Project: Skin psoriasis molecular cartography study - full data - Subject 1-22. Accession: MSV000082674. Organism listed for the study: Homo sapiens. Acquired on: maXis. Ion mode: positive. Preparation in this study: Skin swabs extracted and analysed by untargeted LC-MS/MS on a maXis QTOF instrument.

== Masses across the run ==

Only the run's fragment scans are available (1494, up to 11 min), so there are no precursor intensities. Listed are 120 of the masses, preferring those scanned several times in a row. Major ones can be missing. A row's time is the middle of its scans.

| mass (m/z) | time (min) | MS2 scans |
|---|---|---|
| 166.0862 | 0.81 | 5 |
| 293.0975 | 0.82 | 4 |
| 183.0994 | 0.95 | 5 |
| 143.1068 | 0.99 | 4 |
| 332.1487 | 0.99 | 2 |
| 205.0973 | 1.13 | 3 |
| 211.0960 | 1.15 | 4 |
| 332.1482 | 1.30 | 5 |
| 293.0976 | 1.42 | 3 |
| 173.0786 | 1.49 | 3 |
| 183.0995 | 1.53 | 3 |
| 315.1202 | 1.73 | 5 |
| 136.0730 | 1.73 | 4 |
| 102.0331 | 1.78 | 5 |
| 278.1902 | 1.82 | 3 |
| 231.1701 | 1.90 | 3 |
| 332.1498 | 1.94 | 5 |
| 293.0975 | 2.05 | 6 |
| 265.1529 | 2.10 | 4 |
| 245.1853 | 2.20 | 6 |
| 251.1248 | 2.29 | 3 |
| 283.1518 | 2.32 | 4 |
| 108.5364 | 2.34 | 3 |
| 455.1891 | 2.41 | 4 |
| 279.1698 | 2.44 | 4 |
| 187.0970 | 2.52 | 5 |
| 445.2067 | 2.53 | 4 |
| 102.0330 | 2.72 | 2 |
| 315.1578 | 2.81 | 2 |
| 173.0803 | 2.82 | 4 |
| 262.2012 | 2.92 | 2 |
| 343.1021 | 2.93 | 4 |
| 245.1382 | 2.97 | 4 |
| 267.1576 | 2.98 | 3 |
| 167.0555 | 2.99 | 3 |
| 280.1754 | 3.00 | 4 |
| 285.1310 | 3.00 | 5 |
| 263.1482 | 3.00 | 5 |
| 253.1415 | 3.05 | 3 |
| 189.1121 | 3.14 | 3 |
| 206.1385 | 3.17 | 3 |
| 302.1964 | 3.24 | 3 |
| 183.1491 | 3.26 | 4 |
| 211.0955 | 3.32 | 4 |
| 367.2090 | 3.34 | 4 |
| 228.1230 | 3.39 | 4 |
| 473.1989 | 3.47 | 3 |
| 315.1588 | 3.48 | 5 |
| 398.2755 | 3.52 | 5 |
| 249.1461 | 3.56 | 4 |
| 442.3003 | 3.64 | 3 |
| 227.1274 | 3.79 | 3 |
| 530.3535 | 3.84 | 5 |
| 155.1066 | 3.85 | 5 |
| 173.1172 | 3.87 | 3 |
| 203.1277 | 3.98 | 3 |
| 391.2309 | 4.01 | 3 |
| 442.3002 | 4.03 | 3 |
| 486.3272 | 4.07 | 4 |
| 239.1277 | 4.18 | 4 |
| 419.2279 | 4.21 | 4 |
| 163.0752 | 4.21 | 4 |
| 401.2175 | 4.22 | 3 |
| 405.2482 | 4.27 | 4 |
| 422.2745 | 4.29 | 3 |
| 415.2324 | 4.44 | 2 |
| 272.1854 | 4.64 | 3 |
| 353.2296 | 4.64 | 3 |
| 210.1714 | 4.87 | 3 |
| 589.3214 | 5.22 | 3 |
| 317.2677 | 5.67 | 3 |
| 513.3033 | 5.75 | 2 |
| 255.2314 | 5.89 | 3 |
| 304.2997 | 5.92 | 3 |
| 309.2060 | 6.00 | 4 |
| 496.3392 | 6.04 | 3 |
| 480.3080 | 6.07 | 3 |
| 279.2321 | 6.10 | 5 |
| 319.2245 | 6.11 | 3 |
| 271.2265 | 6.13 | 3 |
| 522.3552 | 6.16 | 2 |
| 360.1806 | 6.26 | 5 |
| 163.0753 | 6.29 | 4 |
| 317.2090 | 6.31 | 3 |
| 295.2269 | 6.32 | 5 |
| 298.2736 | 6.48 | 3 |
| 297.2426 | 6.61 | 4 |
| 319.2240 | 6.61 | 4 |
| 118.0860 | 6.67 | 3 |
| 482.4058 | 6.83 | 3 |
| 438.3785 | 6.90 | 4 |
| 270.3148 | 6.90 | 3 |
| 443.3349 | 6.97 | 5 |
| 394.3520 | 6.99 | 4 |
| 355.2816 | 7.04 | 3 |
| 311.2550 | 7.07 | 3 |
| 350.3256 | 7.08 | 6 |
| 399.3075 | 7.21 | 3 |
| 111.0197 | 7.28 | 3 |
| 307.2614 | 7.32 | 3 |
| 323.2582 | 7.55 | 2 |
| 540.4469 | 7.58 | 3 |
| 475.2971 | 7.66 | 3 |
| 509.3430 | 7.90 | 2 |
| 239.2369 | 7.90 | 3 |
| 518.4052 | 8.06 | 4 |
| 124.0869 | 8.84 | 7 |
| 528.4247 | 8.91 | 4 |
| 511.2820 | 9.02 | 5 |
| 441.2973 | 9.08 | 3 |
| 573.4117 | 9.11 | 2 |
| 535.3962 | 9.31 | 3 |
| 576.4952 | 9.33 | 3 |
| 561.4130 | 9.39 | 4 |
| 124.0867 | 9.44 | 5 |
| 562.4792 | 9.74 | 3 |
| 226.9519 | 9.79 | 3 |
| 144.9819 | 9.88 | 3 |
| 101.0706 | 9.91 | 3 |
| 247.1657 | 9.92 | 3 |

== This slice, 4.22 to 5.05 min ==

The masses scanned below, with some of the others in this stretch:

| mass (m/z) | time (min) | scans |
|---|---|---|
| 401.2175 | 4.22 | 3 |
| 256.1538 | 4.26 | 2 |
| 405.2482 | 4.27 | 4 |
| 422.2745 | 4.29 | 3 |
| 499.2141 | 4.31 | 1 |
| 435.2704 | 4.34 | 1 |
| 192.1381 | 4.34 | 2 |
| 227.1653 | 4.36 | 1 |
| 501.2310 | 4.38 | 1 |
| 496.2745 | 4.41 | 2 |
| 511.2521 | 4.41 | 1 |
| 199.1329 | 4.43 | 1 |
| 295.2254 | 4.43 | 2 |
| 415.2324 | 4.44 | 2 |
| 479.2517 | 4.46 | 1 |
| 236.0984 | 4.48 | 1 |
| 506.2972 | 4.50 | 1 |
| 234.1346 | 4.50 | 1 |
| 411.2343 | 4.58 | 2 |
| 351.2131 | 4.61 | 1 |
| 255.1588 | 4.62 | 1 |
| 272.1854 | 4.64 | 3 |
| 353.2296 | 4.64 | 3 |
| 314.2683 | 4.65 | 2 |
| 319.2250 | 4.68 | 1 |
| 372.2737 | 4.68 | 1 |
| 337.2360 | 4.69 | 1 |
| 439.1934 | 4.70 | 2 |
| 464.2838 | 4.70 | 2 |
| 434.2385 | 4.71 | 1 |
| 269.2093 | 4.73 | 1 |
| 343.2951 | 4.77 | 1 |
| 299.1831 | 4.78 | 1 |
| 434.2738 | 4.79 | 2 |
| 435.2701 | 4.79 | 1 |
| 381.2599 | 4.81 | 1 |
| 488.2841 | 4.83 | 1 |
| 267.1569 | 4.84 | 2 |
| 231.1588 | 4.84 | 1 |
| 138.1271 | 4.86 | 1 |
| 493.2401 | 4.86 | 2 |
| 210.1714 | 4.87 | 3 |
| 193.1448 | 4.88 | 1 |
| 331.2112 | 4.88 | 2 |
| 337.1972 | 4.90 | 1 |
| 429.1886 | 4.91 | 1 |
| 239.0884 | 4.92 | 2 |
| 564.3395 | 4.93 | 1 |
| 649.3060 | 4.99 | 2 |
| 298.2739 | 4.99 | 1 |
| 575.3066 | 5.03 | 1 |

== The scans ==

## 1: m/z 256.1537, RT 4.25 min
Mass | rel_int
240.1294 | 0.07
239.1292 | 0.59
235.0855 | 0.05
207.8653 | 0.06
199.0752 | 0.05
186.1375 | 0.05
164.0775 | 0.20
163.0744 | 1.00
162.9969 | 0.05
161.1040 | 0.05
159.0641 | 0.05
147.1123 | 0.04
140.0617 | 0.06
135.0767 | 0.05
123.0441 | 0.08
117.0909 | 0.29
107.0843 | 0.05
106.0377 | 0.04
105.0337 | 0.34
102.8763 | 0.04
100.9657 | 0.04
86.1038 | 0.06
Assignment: Ion formula C13H22NO4+; adduct and structure open.
Peaks:
- 239.1292 C13H19O4+ (loss of NH3)
- 163.0744 C10H11O2+
- 159.0641 C7H11O4+ (loss of C6H11N)
- 123.0441 C7H7O2+ (loss of C6H15NO2)
- 117.0909 C6H13O2+ (loss of C7H9NO2)
- 107.0843 C8H11+ (loss of C5H11NO4)
- 105.0337 C7H5O+

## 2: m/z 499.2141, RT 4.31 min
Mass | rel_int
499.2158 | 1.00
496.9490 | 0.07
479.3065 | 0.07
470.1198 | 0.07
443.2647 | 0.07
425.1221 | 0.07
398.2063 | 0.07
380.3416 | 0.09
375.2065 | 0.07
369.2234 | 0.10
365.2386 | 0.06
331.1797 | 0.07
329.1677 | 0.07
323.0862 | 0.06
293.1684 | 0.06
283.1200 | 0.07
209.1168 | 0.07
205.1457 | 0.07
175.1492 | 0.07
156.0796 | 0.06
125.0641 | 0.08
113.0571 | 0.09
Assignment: Ion formula C22H36NaO11+; adduct and structure open. This ion alone may not settle the call.

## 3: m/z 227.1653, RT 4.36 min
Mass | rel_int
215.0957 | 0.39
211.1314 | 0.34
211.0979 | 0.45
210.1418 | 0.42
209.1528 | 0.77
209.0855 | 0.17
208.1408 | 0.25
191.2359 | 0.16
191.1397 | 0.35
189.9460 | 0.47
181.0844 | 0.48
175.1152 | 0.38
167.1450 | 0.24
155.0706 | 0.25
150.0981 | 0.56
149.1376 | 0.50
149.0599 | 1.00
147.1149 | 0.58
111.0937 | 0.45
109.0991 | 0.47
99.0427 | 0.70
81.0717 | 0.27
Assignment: Ion formula C13H23O3+; adduct and structure open. A better scan would help confirm this. Much of the strong signal is not assigned to this ion.

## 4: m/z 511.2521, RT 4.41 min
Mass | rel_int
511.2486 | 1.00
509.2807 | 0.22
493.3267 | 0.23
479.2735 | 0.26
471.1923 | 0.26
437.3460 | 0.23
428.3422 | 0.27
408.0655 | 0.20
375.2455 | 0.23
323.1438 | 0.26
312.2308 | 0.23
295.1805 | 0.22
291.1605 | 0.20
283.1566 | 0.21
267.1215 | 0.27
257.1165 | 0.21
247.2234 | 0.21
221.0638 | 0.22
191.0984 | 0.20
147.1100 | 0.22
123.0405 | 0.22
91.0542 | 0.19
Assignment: Tentative composition C24H40NaO10+. This ion alone may not settle the call.

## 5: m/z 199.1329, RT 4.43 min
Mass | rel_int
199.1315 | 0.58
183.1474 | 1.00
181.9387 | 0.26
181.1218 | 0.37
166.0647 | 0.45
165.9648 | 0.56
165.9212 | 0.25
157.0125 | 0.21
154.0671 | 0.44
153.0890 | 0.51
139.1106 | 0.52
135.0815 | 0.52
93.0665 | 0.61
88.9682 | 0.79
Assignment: Tentative composition C11H19O3+. Much of the strong signal is not assigned to this ion.

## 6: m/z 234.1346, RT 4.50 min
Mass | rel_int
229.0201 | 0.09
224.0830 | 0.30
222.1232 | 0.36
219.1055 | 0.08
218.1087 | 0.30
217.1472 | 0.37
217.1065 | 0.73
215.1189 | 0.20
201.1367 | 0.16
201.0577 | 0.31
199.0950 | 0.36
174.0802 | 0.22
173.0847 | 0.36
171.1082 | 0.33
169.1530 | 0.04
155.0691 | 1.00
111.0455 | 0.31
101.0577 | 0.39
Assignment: Tentative composition C10H20NO5+.

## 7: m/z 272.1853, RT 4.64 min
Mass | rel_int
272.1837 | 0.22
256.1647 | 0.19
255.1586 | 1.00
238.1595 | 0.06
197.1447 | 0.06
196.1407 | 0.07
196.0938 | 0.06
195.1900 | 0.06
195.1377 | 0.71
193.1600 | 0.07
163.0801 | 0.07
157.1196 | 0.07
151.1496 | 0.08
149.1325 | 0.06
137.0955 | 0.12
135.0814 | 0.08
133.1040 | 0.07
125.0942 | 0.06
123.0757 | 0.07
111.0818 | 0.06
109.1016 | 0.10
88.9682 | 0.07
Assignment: Ion C14H26NO4+, likely [M+NH4]+ of C14H22O4; structure open.
Peaks:
- 272.1837 precursor
- 255.1586 C14H23O4+ (loss of NH3)
- 195.1377 C12H19O2+ (loss of C2H7NO2)
- 193.1600 C13H21O+ (loss of CH5NO3)
- 149.1325 C11H17+ (loss of C3H9NO4)
- 137.0955 C9H13O+ (loss of C5H13NO3)
- 135.0814 C9H11O+
- 109.1016 C8H13+ (loss of C6H13NO4)
Structure candidates for C14H22O4 [M+NH4]+, most likely first:
- CCC1(C(C)C)OC(=O)C(=C(C)OC(C)=O)C1C, p=16%
- CC(C)(C)CC(C)(C)C1=CC(=O)OC1CC(=O)O, p=6%
- CCC1(CC)OC(=O)C(=C(C)OC(C)=O)C1(C)C, p=5%
- not listed, p=73%

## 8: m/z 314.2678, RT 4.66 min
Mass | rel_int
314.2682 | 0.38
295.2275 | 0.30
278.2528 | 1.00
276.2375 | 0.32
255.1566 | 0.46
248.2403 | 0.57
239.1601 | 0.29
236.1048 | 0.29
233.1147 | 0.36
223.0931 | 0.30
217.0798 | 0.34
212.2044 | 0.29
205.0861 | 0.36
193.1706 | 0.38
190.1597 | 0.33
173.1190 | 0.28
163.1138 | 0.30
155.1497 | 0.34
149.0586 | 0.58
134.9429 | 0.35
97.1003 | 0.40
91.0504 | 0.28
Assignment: Tentative composition C18H36NO3+. Much of the strong signal is not assigned to this ion.

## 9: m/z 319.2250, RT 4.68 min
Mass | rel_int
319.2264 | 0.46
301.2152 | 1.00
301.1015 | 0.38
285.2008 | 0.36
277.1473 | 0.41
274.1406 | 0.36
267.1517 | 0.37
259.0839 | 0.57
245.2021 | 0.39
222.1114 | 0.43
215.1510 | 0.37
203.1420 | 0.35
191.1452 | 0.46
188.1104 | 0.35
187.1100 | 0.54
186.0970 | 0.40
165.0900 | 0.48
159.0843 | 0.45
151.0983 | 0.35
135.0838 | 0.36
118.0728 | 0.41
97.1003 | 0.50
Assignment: Tentative composition C20H31O3+. Much of the strong signal is not assigned to this ion.

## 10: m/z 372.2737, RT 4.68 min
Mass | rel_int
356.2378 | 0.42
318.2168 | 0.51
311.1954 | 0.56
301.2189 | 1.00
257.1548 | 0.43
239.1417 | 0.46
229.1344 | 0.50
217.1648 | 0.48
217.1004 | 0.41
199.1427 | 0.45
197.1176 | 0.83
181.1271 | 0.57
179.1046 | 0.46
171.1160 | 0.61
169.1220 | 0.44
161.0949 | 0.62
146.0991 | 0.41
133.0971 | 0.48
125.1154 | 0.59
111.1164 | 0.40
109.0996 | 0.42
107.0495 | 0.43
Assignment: Tentative composition C20H38NO5+. Much of the strong signal is not assigned to this ion.

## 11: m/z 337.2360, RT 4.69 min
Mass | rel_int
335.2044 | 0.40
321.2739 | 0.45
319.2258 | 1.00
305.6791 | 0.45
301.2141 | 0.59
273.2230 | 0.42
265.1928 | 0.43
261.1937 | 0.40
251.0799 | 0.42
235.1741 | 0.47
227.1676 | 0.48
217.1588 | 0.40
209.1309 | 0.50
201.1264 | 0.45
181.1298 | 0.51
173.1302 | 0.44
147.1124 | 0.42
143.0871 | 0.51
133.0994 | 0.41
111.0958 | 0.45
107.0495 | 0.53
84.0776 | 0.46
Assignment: Ion C20H33O4+, likely [M+H]+ of C20H32O4; structure open. Much of the strong signal is not assigned to this ion.

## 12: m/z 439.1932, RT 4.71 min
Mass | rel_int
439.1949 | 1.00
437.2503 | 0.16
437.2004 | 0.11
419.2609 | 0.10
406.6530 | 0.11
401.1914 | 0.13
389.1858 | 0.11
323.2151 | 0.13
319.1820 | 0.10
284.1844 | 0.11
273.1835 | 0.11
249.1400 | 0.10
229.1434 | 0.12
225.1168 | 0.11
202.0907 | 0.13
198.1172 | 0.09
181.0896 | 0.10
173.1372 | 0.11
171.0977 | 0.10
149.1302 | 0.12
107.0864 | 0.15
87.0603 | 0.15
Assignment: Ion formula C20H32NaO9+; adduct and structure open. This ion alone may not settle the call.

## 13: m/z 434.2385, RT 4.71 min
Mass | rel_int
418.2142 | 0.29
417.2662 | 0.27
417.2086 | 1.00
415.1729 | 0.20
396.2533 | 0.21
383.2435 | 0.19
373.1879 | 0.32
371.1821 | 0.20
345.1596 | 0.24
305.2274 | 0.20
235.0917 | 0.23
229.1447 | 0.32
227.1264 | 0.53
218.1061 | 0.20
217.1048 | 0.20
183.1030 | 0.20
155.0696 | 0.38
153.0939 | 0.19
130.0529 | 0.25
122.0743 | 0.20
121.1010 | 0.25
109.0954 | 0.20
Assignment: Ion formula C20H36NO9+; adduct and structure open. A better scan would help confirm this. Much of the strong signal is not assigned to this ion.

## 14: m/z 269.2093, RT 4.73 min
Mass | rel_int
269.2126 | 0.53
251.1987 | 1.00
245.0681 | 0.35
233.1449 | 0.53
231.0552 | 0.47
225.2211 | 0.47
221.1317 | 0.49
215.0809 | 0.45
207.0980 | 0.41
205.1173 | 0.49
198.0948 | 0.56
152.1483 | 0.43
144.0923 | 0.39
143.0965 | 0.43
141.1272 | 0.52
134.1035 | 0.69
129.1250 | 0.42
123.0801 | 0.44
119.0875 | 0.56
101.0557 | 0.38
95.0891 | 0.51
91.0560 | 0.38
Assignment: Tentative composition C16H29O3+. A better scan would help confirm this. Much of the strong signal is not assigned to this ion.

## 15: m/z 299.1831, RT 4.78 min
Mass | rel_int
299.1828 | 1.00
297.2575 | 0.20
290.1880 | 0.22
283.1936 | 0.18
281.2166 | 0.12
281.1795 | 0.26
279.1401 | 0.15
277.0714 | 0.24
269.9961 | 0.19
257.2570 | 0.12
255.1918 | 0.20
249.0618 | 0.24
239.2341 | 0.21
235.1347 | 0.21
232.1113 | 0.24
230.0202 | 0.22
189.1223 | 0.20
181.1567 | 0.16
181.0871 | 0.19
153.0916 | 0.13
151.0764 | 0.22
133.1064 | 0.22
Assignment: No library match. Formula: undetermined. Precursor loses CO2 to 255.1918.

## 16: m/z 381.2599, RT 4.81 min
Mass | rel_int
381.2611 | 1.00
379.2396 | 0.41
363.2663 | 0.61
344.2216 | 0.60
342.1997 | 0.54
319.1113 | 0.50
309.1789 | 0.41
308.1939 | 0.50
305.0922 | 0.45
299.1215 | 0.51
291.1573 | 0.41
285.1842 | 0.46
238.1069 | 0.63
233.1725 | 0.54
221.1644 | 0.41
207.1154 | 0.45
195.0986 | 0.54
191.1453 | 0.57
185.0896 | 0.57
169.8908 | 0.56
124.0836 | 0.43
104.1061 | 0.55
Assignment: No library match. Formula: undetermined. Low-mass fragments fit 104.1061 C5H14NO+. Commonly read as 104.1061 (choline), though other structures fit.

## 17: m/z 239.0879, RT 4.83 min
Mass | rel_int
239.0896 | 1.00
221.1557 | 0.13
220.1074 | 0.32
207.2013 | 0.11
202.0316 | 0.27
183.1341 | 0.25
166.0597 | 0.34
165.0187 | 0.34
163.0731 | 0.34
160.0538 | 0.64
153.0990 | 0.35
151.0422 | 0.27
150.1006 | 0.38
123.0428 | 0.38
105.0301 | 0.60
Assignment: Tentative composition C10H16NaO5+. This ion alone may not settle the call.

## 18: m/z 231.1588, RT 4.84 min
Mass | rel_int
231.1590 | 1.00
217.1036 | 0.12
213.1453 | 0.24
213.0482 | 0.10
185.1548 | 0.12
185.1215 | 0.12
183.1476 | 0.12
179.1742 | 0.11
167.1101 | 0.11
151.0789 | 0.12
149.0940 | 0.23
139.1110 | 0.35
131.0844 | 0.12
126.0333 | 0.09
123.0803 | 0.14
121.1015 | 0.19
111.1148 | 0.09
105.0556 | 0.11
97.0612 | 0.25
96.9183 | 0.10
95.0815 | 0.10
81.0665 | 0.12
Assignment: Ion formula C12H23O4+; adduct and structure open.

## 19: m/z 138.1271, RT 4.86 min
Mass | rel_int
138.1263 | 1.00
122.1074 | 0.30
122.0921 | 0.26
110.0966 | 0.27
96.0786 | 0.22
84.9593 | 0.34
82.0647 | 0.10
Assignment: Ion C9H16N+, likely [M+H]+ of C9H15N; structure open.

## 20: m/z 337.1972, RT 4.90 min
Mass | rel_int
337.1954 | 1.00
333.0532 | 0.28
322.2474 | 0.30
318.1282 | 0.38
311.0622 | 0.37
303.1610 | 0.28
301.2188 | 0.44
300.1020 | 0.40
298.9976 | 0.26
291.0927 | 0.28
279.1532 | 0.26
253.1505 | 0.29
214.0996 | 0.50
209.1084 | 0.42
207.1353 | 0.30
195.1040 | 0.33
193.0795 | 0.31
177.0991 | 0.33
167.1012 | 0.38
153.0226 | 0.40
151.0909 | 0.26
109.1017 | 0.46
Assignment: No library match. Formula: undetermined. Precursor loses HCl to 301.2188. Low-mass fragments fit 109.1017 C8H13+.

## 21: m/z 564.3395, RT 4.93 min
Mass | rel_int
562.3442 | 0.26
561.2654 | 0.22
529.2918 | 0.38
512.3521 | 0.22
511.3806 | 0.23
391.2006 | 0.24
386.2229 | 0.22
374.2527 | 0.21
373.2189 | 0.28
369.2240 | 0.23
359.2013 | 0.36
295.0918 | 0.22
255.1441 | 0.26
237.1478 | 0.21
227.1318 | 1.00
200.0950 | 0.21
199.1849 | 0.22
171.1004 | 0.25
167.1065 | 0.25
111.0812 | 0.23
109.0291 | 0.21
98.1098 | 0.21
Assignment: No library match. Formula: undetermined. Low-mass fragments fit 111.0812 C7H11O+, 109.0291 C6H5O2+.

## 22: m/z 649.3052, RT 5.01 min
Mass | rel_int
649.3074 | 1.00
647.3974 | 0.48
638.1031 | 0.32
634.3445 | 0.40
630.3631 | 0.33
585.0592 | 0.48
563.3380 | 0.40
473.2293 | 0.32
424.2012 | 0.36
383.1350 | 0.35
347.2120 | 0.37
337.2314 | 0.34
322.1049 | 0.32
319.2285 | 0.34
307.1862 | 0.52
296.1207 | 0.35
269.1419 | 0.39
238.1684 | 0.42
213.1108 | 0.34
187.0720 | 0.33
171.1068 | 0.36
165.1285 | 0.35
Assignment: Tentative composition C30H49O15+. This ion alone may not settle the call. Much of the strong signal is not assigned to this ion.

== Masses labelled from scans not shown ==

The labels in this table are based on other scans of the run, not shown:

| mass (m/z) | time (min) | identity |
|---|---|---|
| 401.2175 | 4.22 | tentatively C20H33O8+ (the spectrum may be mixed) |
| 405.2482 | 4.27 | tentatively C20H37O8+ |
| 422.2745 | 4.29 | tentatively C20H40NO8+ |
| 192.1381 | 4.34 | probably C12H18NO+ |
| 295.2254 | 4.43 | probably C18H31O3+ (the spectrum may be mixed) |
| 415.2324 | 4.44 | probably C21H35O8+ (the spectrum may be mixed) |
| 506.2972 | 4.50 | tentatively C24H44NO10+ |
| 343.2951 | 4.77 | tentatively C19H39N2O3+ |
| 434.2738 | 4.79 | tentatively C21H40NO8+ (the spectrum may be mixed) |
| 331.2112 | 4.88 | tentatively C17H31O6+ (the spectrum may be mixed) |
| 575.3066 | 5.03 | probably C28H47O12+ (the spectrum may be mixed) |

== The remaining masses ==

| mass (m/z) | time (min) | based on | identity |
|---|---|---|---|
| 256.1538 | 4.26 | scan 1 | C13H22NO4+ |
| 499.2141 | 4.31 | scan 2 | probably C22H36NaO11+ |
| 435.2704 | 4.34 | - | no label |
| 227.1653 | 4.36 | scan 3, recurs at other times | probably C13H23O3+ (the spectrum may be mixed) (perhaps background, or a peak's tail) |
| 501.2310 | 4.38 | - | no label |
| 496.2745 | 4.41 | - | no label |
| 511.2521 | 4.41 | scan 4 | tentatively C24H40NaO10+ |
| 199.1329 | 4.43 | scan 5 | tentatively C11H19O3+ (the spectrum may be mixed) |
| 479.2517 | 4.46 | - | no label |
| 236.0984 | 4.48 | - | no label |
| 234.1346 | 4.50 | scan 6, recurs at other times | tentatively C10H20NO5+ (perhaps background, or a peak's tail) |
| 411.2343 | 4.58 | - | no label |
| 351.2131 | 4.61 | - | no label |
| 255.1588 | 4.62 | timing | probably [M+H]+ of the molecule that gives 272.1854 (C14H22O4) |
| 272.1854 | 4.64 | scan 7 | probably C14H22O4 [M+NH4]+ |
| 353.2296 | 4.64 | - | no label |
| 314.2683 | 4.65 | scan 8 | tentatively C18H36NO3+ (the spectrum may be mixed) |
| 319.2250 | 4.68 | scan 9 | tentatively C20H31O3+ (the spectrum may be mixed) |
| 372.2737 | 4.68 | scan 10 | tentatively C20H38NO5+ (the spectrum may be mixed) |
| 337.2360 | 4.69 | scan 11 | probably C20H32O4 [M+H]+ (the spectrum may be mixed) |
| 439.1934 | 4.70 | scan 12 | probably C20H32NaO9+ |
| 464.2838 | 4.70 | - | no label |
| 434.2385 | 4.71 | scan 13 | probably C20H36NO9+ (the spectrum may be mixed) |
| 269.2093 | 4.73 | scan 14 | tentatively C16H29O3+ (the spectrum may be mixed) |
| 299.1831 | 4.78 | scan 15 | no label |
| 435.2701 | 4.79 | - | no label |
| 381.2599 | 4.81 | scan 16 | no label |
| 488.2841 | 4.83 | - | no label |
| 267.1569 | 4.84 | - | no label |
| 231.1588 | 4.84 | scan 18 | probably C12H23O4+ |
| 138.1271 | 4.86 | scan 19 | probably C9H15N [M+H]+ |
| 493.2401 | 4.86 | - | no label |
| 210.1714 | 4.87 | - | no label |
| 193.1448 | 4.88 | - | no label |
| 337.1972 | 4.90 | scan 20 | no label |
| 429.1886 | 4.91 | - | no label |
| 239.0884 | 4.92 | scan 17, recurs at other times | tentatively C10H16NaO5+ (perhaps background, or a peak's tail) |
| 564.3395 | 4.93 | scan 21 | no label |
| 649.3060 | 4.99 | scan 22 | tentatively C30H49O15+ (the spectrum may be mixed) |
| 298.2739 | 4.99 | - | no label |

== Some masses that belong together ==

- At 4.64 min, 2 masses probably come from one molecule, C14H22O4: 272.1854 [M+NH4]+ and 255.1588 [M+H]+.